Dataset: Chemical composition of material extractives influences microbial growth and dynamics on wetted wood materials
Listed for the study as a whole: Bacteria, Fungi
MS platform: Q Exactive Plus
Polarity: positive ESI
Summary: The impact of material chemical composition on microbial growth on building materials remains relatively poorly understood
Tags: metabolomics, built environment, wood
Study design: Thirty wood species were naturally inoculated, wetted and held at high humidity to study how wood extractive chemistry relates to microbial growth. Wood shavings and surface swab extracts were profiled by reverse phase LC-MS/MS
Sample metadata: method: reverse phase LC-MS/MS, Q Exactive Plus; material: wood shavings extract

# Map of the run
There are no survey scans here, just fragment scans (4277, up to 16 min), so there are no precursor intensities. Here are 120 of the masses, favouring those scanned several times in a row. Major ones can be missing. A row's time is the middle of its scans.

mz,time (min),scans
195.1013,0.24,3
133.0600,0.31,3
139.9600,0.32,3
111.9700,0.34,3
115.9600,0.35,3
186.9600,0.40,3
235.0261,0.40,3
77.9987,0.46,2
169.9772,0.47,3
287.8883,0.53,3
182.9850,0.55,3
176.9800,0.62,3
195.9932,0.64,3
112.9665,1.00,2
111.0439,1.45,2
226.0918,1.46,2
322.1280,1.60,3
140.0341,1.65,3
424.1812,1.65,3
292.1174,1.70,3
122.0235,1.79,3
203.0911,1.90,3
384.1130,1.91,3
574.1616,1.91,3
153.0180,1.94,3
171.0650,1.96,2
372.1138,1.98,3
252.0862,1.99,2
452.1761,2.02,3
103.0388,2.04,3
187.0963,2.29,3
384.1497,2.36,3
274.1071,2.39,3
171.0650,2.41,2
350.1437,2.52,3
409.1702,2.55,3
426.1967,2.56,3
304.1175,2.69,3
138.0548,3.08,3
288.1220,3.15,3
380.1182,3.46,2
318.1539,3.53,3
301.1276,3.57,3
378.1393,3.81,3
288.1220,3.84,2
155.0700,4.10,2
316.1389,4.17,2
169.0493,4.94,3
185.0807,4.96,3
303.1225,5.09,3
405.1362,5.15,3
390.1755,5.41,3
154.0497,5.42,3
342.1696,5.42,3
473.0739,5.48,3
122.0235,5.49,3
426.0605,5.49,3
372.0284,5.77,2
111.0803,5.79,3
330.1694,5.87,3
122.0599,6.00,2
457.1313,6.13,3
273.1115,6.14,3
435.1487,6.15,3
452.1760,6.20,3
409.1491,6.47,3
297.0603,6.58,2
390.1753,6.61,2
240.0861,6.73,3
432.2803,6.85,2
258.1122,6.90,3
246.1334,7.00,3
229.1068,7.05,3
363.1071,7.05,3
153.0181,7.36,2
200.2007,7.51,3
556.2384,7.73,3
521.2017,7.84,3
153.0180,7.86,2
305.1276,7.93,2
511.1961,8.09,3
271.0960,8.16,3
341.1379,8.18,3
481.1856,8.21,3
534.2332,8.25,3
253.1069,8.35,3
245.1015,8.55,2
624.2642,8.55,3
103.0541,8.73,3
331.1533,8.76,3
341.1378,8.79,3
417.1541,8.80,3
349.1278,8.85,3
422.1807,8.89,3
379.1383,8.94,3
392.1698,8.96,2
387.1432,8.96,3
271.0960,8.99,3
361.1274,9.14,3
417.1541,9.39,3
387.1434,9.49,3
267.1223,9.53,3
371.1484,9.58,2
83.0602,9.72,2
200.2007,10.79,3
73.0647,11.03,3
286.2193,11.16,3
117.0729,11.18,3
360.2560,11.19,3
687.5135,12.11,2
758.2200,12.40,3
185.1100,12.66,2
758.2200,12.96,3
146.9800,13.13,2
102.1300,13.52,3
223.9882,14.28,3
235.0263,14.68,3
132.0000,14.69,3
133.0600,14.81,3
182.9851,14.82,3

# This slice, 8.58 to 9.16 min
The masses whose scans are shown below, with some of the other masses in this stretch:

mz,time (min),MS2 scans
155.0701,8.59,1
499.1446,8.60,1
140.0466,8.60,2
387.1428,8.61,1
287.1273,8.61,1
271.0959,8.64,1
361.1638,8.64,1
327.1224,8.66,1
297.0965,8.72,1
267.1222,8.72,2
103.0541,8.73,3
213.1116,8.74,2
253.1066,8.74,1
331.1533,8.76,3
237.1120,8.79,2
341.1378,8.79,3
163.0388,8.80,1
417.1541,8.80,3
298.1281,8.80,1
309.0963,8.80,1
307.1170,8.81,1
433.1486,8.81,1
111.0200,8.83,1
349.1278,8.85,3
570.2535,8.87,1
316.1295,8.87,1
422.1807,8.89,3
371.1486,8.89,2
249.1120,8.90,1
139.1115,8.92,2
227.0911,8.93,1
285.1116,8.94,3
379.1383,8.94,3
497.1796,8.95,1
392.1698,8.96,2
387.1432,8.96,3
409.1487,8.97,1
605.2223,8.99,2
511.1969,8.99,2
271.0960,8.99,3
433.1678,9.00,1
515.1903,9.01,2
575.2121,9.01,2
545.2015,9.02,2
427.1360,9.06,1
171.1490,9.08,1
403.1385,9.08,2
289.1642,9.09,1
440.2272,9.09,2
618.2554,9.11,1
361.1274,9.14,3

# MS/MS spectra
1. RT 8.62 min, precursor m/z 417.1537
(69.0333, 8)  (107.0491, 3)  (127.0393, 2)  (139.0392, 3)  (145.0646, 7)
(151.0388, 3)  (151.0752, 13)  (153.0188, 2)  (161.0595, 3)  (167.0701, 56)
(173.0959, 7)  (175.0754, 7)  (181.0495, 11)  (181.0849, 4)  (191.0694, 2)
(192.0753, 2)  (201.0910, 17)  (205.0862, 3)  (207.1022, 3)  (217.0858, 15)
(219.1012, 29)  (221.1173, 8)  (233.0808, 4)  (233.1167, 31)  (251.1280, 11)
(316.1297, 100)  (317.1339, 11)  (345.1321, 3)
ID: Tentative composition C22H25O8+.
Peak assignments:
316.1297 = C18H20O5+•
251.1280 = C14H19O4+
233.1167 = C14H17O3+
221.1173 = C13H17O3+
219.1012 = C13H15O3+
217.0858 = C13H13O3+
201.0910 = C13H13O2+
181.0849 = C10H13O3+
181.0495 = C9H9O4+
175.0754 = C11H11O2+
173.0959 = C12H13O+
167.0701 = C9H11O3+
151.0752 = C9H11O2+
145.0646 = C10H9O+
69.0333 = C4H5O+

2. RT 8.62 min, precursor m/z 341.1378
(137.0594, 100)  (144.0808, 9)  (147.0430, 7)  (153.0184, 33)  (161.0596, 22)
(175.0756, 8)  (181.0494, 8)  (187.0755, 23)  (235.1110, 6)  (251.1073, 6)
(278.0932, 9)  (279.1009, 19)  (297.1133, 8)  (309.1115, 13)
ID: The ion is C20H21O5+.
Peak assignments:
309.1115 = C19H17O4+
279.1009 = C18H15O3+
251.1073 = C17H15O2+
235.1110 = C17H15O+
187.0755 = C12H11O2+
181.0494 = C9H9O4+
175.0756 = C11H11O2+
161.0596 = C10H9O2+
153.0184 = C7H5O4+
147.0430 = C9H7O2+
137.0594 = C8H9O2+

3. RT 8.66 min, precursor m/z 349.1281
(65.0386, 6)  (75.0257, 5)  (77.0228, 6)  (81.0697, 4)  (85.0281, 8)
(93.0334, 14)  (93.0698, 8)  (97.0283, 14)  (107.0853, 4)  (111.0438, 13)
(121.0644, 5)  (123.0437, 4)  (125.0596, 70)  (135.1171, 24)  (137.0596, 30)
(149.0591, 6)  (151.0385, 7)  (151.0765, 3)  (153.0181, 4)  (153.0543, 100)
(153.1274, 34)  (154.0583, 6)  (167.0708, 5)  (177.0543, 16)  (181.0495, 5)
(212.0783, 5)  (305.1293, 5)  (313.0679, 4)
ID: Tentative composition C18H21O7+.
Peak assignments:
181.0495 = C9H9O4+
177.0543 = C10H9O3+
167.0708 = C9H11O3+
153.1274 = C10H17O+
153.0543 = C8H9O3+
151.0385 = C8H7O3+
149.0591 = C9H9O2+
137.0596 = C8H9O2+
135.1171 = C10H15+
125.0596 = C7H9O2+
123.0437 = C7H7O2+
121.0644 = C8H9O+
111.0438 = C6H7O2+
107.0853 = C8H11+
97.0283 = C5H5O2+
93.0698 = C7H9+
93.0334 = C6H5O+
85.0281 = C4H5O2+
81.0697 = C6H9+
77.0228 = C2H5O3+
65.0386 = C5H5+

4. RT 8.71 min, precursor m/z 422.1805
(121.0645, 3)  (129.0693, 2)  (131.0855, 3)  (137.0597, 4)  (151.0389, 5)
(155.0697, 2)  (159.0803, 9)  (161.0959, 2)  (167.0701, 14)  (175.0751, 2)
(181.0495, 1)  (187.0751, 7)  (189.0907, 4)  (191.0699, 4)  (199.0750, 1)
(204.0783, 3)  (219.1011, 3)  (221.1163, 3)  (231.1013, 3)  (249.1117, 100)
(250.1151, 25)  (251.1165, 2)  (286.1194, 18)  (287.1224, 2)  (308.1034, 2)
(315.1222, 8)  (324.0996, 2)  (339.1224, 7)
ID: Ion C21H28NO8+, likely [M+NH4]+ of C21H24O8; structure open.
Peak assignments:
339.1224 = C20H19O5+
315.1222 = C18H19O5+
286.1194 = C17H18O4+•
249.1117 = C14H17O4+
189.0907 = C12H13O2+
187.0751 = C12H11O2+
167.0701 = C9H11O3+
159.0803 = C11H11O+
151.0389 = C8H7O3+
137.0597 = C8H9O2+

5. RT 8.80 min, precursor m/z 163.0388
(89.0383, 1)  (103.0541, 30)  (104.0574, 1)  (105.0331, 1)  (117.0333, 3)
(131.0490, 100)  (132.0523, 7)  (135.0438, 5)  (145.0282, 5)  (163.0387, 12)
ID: The ion is C9H7O3+.

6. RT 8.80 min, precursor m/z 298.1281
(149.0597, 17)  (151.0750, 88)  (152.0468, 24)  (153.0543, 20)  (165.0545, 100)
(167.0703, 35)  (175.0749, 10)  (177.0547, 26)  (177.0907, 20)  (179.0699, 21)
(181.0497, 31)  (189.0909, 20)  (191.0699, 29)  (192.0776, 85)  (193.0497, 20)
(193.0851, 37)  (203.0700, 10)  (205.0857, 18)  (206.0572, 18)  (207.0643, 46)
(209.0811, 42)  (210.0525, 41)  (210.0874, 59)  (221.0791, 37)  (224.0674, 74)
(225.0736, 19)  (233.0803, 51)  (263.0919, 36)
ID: The ion is C14H20NO6+.
Peak assignments:
263.0919 = C14H15O5+
233.0803 = C13H13O4+
224.0674 = C11H12O5+•
210.0525 = C10H10O5+•
209.0811 = C11H13O4+
207.0643 = C11H11O4+
206.0572 = C11H10O4+•
205.0857 = C12H13O3+
203.0700 = C12H11O3+
193.0851 = C11H13O3+
193.0497 = C10H9O4+
192.0776 = C11H12O3+•
191.0699 = C11H11O3+
189.0909 = C12H13O2+
181.0497 = C9H9O4+
179.0699 = C10H11O3+
177.0907 = C11H13O2+
177.0547 = C10H9O3+
175.0749 = C11H11O2+
167.0703 = C9H11O3+
165.0545 = C9H9O3+
153.0543 = C8H9O3+
152.0468 = C8H8O3+•
151.0750 = C9H11O2+
149.0597 = C9H9O2+

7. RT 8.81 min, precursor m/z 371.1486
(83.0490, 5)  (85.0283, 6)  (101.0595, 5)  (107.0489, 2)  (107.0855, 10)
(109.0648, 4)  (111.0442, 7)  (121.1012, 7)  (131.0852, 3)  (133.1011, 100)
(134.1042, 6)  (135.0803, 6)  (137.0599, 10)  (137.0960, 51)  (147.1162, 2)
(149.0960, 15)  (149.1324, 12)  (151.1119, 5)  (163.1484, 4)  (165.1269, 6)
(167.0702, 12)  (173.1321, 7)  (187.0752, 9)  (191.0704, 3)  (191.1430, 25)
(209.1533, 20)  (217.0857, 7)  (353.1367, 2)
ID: Tentative composition C21H23O6+.
Peak assignments:
217.0857 = C13H13O3+
191.1430 = C13H19O+
187.0752 = C12H11O2+
173.1321 = C13H17+
167.0702 = C9H11O3+
165.1269 = C11H17O+
151.1119 = C10H15O+
149.1324 = C11H17+
149.0960 = C10H13O+
137.0960 = C9H13O+
137.0599 = C8H9O2+
135.0803 = C9H11O+
133.1011 = C10H13+
121.1012 = C9H13+
111.0442 = C6H7O2+
107.0855 = C8H11+
101.0595 = C5H9O2+
85.0283 = C4H5O2+
83.0490 = C5H7O+

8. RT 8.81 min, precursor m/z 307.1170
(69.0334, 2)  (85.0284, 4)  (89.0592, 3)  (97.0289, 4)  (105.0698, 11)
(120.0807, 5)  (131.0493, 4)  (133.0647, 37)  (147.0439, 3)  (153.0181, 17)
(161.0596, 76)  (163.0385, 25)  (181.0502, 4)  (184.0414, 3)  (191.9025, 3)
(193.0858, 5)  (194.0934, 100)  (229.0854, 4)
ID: Tentative composition C16H19O6+.
Peak assignments:
194.0934 = C11H14O3+•
193.0858 = C11H13O3+
163.0385 = C9H7O3+
161.0596 = C10H9O2+
153.0181 = C7H5O4+
133.0647 = C9H9O+
105.0698 = C8H9+
97.0289 = C5H5O2+

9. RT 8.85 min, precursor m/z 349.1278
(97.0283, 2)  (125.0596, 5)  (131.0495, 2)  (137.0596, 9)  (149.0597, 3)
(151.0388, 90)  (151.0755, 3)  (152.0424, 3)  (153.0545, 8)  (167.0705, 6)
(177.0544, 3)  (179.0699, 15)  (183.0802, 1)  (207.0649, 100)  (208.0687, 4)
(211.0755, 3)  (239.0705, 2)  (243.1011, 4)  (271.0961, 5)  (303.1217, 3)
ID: The ion is C18H21O7+.
Peak assignments:
271.0961 = C16H15O4+
243.1011 = C15H15O3+
207.0649 = C11H11O4+
179.0699 = C10H11O3+
167.0705 = C9H11O3+
153.0545 = C8H9O3+
151.0388 = C8H7O3+
137.0596 = C8H9O2+
125.0596 = C7H9O2+

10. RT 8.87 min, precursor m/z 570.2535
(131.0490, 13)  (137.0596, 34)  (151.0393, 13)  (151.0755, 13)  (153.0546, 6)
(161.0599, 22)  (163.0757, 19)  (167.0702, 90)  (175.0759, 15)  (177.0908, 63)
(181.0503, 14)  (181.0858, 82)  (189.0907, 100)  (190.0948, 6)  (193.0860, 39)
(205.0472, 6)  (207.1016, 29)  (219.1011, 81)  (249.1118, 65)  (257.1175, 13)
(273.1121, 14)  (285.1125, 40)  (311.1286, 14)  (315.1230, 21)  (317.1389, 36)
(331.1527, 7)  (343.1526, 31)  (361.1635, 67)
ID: Ion C27H40NO12+, likely [M+NH4]+ of C27H36O12; structure open.
Peak assignments:
361.1635 = C20H25O6+
343.1526 = C20H23O5+
331.1527 = C19H23O5+
317.1389 = C18H21O5+
315.1230 = C18H19O5+
285.1125 = C17H17O4+
273.1121 = C16H17O4+
257.1175 = C16H17O3+
249.1118 = C14H17O4+
219.1011 = C13H15O3+
207.1016 = C12H15O3+
193.0860 = C11H13O3+
189.0907 = C12H13O2+
181.0858 = C10H13O3+
177.0908 = C11H13O2+
175.0759 = C11H11O2+
167.0702 = C9H11O3+
163.0757 = C10H11O2+
161.0599 = C10H9O2+
153.0546 = C8H9O3+
151.0755 = C9H11O2+
151.0393 = C8H7O3+
137.0596 = C8H9O2+
131.0490 = C9H7O+

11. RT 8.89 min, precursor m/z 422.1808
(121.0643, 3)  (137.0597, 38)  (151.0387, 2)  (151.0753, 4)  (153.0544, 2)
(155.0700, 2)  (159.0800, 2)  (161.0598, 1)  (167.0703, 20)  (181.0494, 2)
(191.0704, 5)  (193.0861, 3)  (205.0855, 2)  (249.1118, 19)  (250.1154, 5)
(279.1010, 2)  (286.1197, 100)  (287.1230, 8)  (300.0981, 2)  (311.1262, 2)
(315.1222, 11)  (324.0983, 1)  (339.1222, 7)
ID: Ion C21H28NO8+, likely [M+NH4]+ of C21H24O8; structure open.
Peak assignments:
339.1222 = C20H19O5+
315.1222 = C18H19O5+
286.1197 = C17H18O4+•
249.1118 = C14H17O4+
191.0704 = C11H11O3+
167.0703 = C9H11O3+
151.0753 = C9H11O2+
137.0597 = C8H9O2+

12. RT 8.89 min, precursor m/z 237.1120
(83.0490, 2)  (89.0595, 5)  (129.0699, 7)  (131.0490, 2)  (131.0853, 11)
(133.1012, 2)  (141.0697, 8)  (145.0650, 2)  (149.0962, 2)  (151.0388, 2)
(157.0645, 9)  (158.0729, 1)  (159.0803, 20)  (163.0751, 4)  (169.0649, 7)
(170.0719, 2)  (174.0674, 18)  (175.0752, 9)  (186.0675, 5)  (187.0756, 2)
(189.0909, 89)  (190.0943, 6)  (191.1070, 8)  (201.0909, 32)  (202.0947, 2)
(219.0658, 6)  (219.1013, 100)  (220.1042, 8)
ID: Ion C13H17O4+, likely [M+H]+ of C13H16O4; structure open.
Peak assignments:
219.1013 = C13H15O3+
201.0909 = C13H13O2+
191.1070 = C12H15O2+
189.0909 = C12H13O2+
175.0752 = C11H11O2+
174.0674 = C11H10O2+•
169.0649 = C12H9O+
159.0803 = C11H11O+
157.0645 = C11H9O+
141.0697 = C11H9+
131.0853 = C10H11+
129.0699 = C10H9+
89.0595 = C4H9O2+
Possible structures for C13H16O4 [M+H]+ (probability):
COc1cc(C2OCC3COCC32)ccc1O: 0.34
COc1cc(C23COCC2COC3)ccc1O: 0.14
other: 0.52

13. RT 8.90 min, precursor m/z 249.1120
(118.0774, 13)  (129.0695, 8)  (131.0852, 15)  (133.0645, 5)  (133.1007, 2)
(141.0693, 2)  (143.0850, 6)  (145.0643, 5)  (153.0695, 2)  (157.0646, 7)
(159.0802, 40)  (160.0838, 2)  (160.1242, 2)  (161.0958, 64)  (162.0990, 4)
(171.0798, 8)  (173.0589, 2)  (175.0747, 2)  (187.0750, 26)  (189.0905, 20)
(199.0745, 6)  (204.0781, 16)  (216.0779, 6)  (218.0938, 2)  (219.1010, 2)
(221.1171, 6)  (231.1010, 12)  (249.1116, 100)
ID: The ion is C14H17O4+.
Peak assignments:
249.1116 = precursor
231.1010 = C14H15O3+
221.1171 = C13H17O3+
204.0781 = C12H12O3+•
199.0745 = C13H11O2+
189.0905 = C12H13O2+
187.0750 = C12H11O2+
171.0798 = C12H11O+
161.0958 = C11H13O+
159.0802 = C11H11O+
157.0646 = C11H9O+
145.0643 = C10H9O+
143.0850 = C11H11+
133.0645 = C9H9O+
131.0852 = C10H11+
129.0695 = C10H9+
118.0774 = C9H10+•

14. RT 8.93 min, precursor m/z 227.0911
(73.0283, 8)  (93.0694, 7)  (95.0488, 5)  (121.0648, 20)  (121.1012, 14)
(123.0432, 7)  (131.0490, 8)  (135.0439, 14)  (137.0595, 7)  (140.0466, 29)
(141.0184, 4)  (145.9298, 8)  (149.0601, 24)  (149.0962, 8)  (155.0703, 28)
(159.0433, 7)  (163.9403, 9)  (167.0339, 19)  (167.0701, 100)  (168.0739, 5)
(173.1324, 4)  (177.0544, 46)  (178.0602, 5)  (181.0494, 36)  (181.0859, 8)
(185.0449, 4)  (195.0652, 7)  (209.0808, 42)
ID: Ion C11H15O5+, likely [M+H]+ of C11H14O5; structure open.
Peak assignments:
209.0808 = C11H13O4+
195.0652 = C10H11O4+
181.0859 = C10H13O3+
181.0494 = C9H9O4+
177.0544 = C10H9O3+
167.0701 = C9H11O3+
167.0339 = C8H7O4+
159.0433 = C10H7O2+
155.0703 = C8H11O3+
149.0962 = C10H13O+
149.0601 = C9H9O2+
141.0184 = C6H5O4+
140.0466 = C7H8O3+•
137.0595 = C8H9O2+
135.0439 = C8H7O2+
131.0490 = C9H7O+
123.0432 = C7H7O2+
121.1012 = C9H13+
121.0648 = C8H9O+
95.0488 = C6H7O+
93.0694 = C7H9+
73.0283 = C3H5O2+

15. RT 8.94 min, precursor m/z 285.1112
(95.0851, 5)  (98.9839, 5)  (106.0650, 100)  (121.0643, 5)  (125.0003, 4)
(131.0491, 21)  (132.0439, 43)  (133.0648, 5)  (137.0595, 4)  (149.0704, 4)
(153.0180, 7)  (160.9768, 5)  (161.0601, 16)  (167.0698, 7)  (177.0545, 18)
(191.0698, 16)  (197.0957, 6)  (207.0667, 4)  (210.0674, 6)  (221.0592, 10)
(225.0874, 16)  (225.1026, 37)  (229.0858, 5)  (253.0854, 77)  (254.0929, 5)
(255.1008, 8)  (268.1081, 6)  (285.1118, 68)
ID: Tentative composition C17H17O4+. This scan alone may not settle the call.

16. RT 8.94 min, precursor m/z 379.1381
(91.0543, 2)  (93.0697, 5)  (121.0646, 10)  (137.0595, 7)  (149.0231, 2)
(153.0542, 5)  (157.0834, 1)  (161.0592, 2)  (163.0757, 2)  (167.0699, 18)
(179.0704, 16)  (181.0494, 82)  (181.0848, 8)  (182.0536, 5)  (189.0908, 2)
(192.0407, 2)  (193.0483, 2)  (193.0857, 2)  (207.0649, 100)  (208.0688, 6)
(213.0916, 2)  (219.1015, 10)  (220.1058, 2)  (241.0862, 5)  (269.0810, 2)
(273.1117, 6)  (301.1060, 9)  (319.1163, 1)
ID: Ion C19H23O8+, likely [M+H]+ of C19H22O8; structure open.
Peak assignments:
301.1060 = C17H17O5+
273.1117 = C16H17O4+
241.0862 = C15H13O3+
219.1015 = C13H15O3+
207.0649 = C11H11O4+
181.0848 = C10H13O3+
181.0494 = C9H9O4+
179.0704 = C10H11O3+
167.0699 = C9H11O3+
153.0542 = C8H9O3+
137.0595 = C8H9O2+
121.0646 = C8H9O+
93.0697 = C7H9+
Possible structures for C19H22O8 [M+H]+ (probability):
COc1cc(C(=O)C(CO)c2cc(OC)c(O)c(OC)c2)cc(OC)c1O: 0.18
COc1cc(C(=O)C(CO)Oc2c(OC)cccc2OC)cc(OC)c1O: 0.07
other: 0.75

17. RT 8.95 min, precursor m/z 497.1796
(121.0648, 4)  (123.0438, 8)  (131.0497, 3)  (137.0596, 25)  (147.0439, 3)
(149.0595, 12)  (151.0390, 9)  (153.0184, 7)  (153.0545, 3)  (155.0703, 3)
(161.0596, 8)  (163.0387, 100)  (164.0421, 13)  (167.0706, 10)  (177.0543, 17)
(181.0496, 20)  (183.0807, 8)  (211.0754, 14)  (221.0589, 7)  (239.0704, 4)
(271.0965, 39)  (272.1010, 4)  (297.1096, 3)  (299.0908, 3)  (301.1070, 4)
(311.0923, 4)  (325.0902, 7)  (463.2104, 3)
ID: Tentative composition C27H29O9+. This scan alone may not settle the call.
Peak assignments:
325.0902 = C15H17O8+
271.0965 = C16H15O4+
221.0589 = C15H9O2+
211.0754 = C14H11O2+
183.0807 = C13H11O+
181.0496 = C9H9O4+
177.0543 = C10H9O3+
167.0706 = C9H11O3+
163.0387 = C9H7O3+
161.0596 = C10H9O2+
153.0184 = C7H5O4+
151.0390 = C8H7O3+
149.0595 = C9H9O2+
137.0596 = C8H9O2+
123.0438 = C7H7O2+

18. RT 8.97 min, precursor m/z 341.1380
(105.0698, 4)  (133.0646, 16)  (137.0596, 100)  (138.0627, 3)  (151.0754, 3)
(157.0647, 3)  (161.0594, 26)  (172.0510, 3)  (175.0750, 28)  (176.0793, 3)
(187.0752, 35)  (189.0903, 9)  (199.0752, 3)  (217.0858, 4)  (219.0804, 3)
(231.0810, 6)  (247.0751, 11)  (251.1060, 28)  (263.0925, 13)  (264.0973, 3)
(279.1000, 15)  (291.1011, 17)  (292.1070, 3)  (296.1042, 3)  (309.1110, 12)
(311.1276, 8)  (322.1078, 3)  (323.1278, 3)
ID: The ion is C20H21O5+.
Peak assignments:
311.1276 = C19H19O4+
309.1110 = C19H17O4+
291.1011 = C19H15O3+
251.1060 = C17H15O2+
247.0751 = C17H11O2+
231.0810 = C17H11O+
189.0903 = C12H13O2+
187.0752 = C12H11O2+
175.0750 = C11H11O2+
161.0594 = C10H9O2+
137.0596 = C8H9O2+
133.0646 = C9H9O+

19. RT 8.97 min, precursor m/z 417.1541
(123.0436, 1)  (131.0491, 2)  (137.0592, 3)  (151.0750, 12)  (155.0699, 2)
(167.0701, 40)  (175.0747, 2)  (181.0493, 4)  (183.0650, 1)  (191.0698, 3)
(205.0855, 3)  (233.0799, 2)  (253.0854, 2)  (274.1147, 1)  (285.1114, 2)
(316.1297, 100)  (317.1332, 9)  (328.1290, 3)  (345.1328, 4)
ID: Ion C22H25O8+, likely [M+H]+ of C22H24O8; structure open.
Peak assignments:
316.1297 = C18H20O5+•
181.0493 = C9H9O4+
167.0701 = C9H11O3+
151.0750 = C9H11O2+

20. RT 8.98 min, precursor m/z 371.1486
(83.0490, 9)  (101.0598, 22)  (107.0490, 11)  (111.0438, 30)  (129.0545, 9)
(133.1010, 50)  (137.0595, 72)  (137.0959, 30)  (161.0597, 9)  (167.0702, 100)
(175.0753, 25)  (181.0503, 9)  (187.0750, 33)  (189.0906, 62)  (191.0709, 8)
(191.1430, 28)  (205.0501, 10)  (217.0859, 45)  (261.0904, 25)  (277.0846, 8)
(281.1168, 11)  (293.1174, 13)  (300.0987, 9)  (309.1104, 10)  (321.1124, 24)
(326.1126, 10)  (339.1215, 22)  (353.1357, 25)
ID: The ion is C21H23O6+.
Peak assignments:
339.1215 = C20H19O5+
321.1124 = C20H17O4+
293.1174 = C19H17O3+
281.1168 = C18H17O3+
277.0846 = C18H13O3+
261.0904 = C18H13O2+
217.0859 = C13H13O3+
205.0501 = C11H9O4+
191.1430 = C13H19O+
191.0709 = C11H11O3+
189.0906 = C12H13O2+
187.0750 = C12H11O2+
181.0503 = C9H9O4+
175.0753 = C11H11O2+
167.0702 = C9H11O3+
161.0597 = C10H9O2+
137.0959 = C9H13O+
137.0595 = C8H9O2+
133.1010 = C10H13+
129.0545 = C6H9O3+
111.0438 = C6H7O2+
107.0490 = C7H7O+
101.0598 = C5H9O2+
83.0490 = C5H7O+

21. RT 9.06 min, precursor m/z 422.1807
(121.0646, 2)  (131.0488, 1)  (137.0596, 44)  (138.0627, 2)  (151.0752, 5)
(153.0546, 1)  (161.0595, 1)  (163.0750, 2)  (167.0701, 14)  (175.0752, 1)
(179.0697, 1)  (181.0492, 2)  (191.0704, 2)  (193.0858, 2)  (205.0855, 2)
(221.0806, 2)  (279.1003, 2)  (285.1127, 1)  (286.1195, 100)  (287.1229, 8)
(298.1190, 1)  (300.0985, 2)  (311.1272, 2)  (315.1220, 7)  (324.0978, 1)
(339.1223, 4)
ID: Ion C21H28NO8+, likely [M+NH4]+ of C21H24O8; structure open.
Peak assignments:
315.1220 = C18H19O5+
286.1195 = C17H18O4+•
167.0701 = C9H11O3+
151.0752 = C9H11O2+
137.0596 = C8H9O2+

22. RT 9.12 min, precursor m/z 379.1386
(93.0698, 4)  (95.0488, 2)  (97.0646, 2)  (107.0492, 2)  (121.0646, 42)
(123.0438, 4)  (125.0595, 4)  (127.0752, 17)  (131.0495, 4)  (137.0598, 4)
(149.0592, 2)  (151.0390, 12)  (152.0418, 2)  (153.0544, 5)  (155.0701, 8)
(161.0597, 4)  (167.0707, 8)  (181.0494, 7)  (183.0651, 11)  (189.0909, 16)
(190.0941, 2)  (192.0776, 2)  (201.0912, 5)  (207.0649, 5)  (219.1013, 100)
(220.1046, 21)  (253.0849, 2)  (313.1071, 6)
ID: Tentative composition C19H23O8+.
Peak assignments:
313.1071 = C18H17O5+
219.1013 = C13H15O3+
207.0649 = C11H11O4+
201.0912 = C13H13O2+
189.0909 = C12H13O2+
183.0651 = C9H11O4+
181.0494 = C9H9O4+
167.0707 = C9H11O3+
161.0597 = C10H9O2+
155.0701 = C8H11O3+
153.0544 = C8H9O3+
151.0390 = C8H7O3+
137.0598 = C8H9O2+
127.0752 = C7H11O2+
121.0646 = C8H9O+

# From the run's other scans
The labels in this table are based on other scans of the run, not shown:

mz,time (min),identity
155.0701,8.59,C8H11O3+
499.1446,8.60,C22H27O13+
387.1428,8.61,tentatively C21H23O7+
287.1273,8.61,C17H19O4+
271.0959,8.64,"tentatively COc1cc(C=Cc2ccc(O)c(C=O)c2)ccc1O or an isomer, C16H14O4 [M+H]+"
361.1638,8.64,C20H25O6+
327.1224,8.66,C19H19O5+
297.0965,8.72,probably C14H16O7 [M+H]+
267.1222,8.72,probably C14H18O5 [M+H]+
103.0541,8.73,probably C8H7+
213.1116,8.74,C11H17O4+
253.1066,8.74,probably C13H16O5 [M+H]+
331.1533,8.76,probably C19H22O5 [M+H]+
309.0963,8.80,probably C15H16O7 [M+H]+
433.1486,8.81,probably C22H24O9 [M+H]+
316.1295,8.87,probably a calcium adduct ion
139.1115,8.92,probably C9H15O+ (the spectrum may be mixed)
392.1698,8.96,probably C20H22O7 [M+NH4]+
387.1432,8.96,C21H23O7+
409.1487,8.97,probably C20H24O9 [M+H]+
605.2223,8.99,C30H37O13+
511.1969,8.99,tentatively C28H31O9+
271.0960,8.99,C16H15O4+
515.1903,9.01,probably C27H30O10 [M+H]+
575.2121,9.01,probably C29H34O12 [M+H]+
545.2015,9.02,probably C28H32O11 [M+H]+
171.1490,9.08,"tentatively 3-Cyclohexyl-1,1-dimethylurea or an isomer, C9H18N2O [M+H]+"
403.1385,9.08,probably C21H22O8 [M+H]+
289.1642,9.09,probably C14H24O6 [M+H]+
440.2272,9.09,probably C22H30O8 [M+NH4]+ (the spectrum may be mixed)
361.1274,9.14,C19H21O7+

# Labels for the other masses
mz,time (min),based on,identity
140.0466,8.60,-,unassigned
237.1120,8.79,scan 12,probably C13H16O4 [M+H]+
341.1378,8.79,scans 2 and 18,C20H21O5+
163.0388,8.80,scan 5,probably C9H7O3+
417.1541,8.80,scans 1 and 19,probably C22H24O8 [M+H]+
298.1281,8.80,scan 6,C14H20NO6+
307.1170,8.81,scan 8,tentatively C16H19O6+
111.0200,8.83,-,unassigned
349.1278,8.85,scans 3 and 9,tentatively C18H21O7+
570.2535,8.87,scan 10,probably C27H36O12 [M+NH4]+
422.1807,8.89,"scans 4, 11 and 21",probably C21H24O8 [M+NH4]+
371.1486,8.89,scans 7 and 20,tentatively C21H23O6+
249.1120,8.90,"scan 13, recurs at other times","C14H17O4+ (perhaps background, or a peak's tail)"
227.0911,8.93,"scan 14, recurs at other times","probably C11H14O5 [M+H]+ (perhaps background, or a peak's tail)"
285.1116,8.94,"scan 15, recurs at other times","tentatively C17H17O4+ (perhaps background, or a peak's tail)"
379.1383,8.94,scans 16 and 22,probably C19H22O8 [M+H]+
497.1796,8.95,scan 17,tentatively C27H29O9+
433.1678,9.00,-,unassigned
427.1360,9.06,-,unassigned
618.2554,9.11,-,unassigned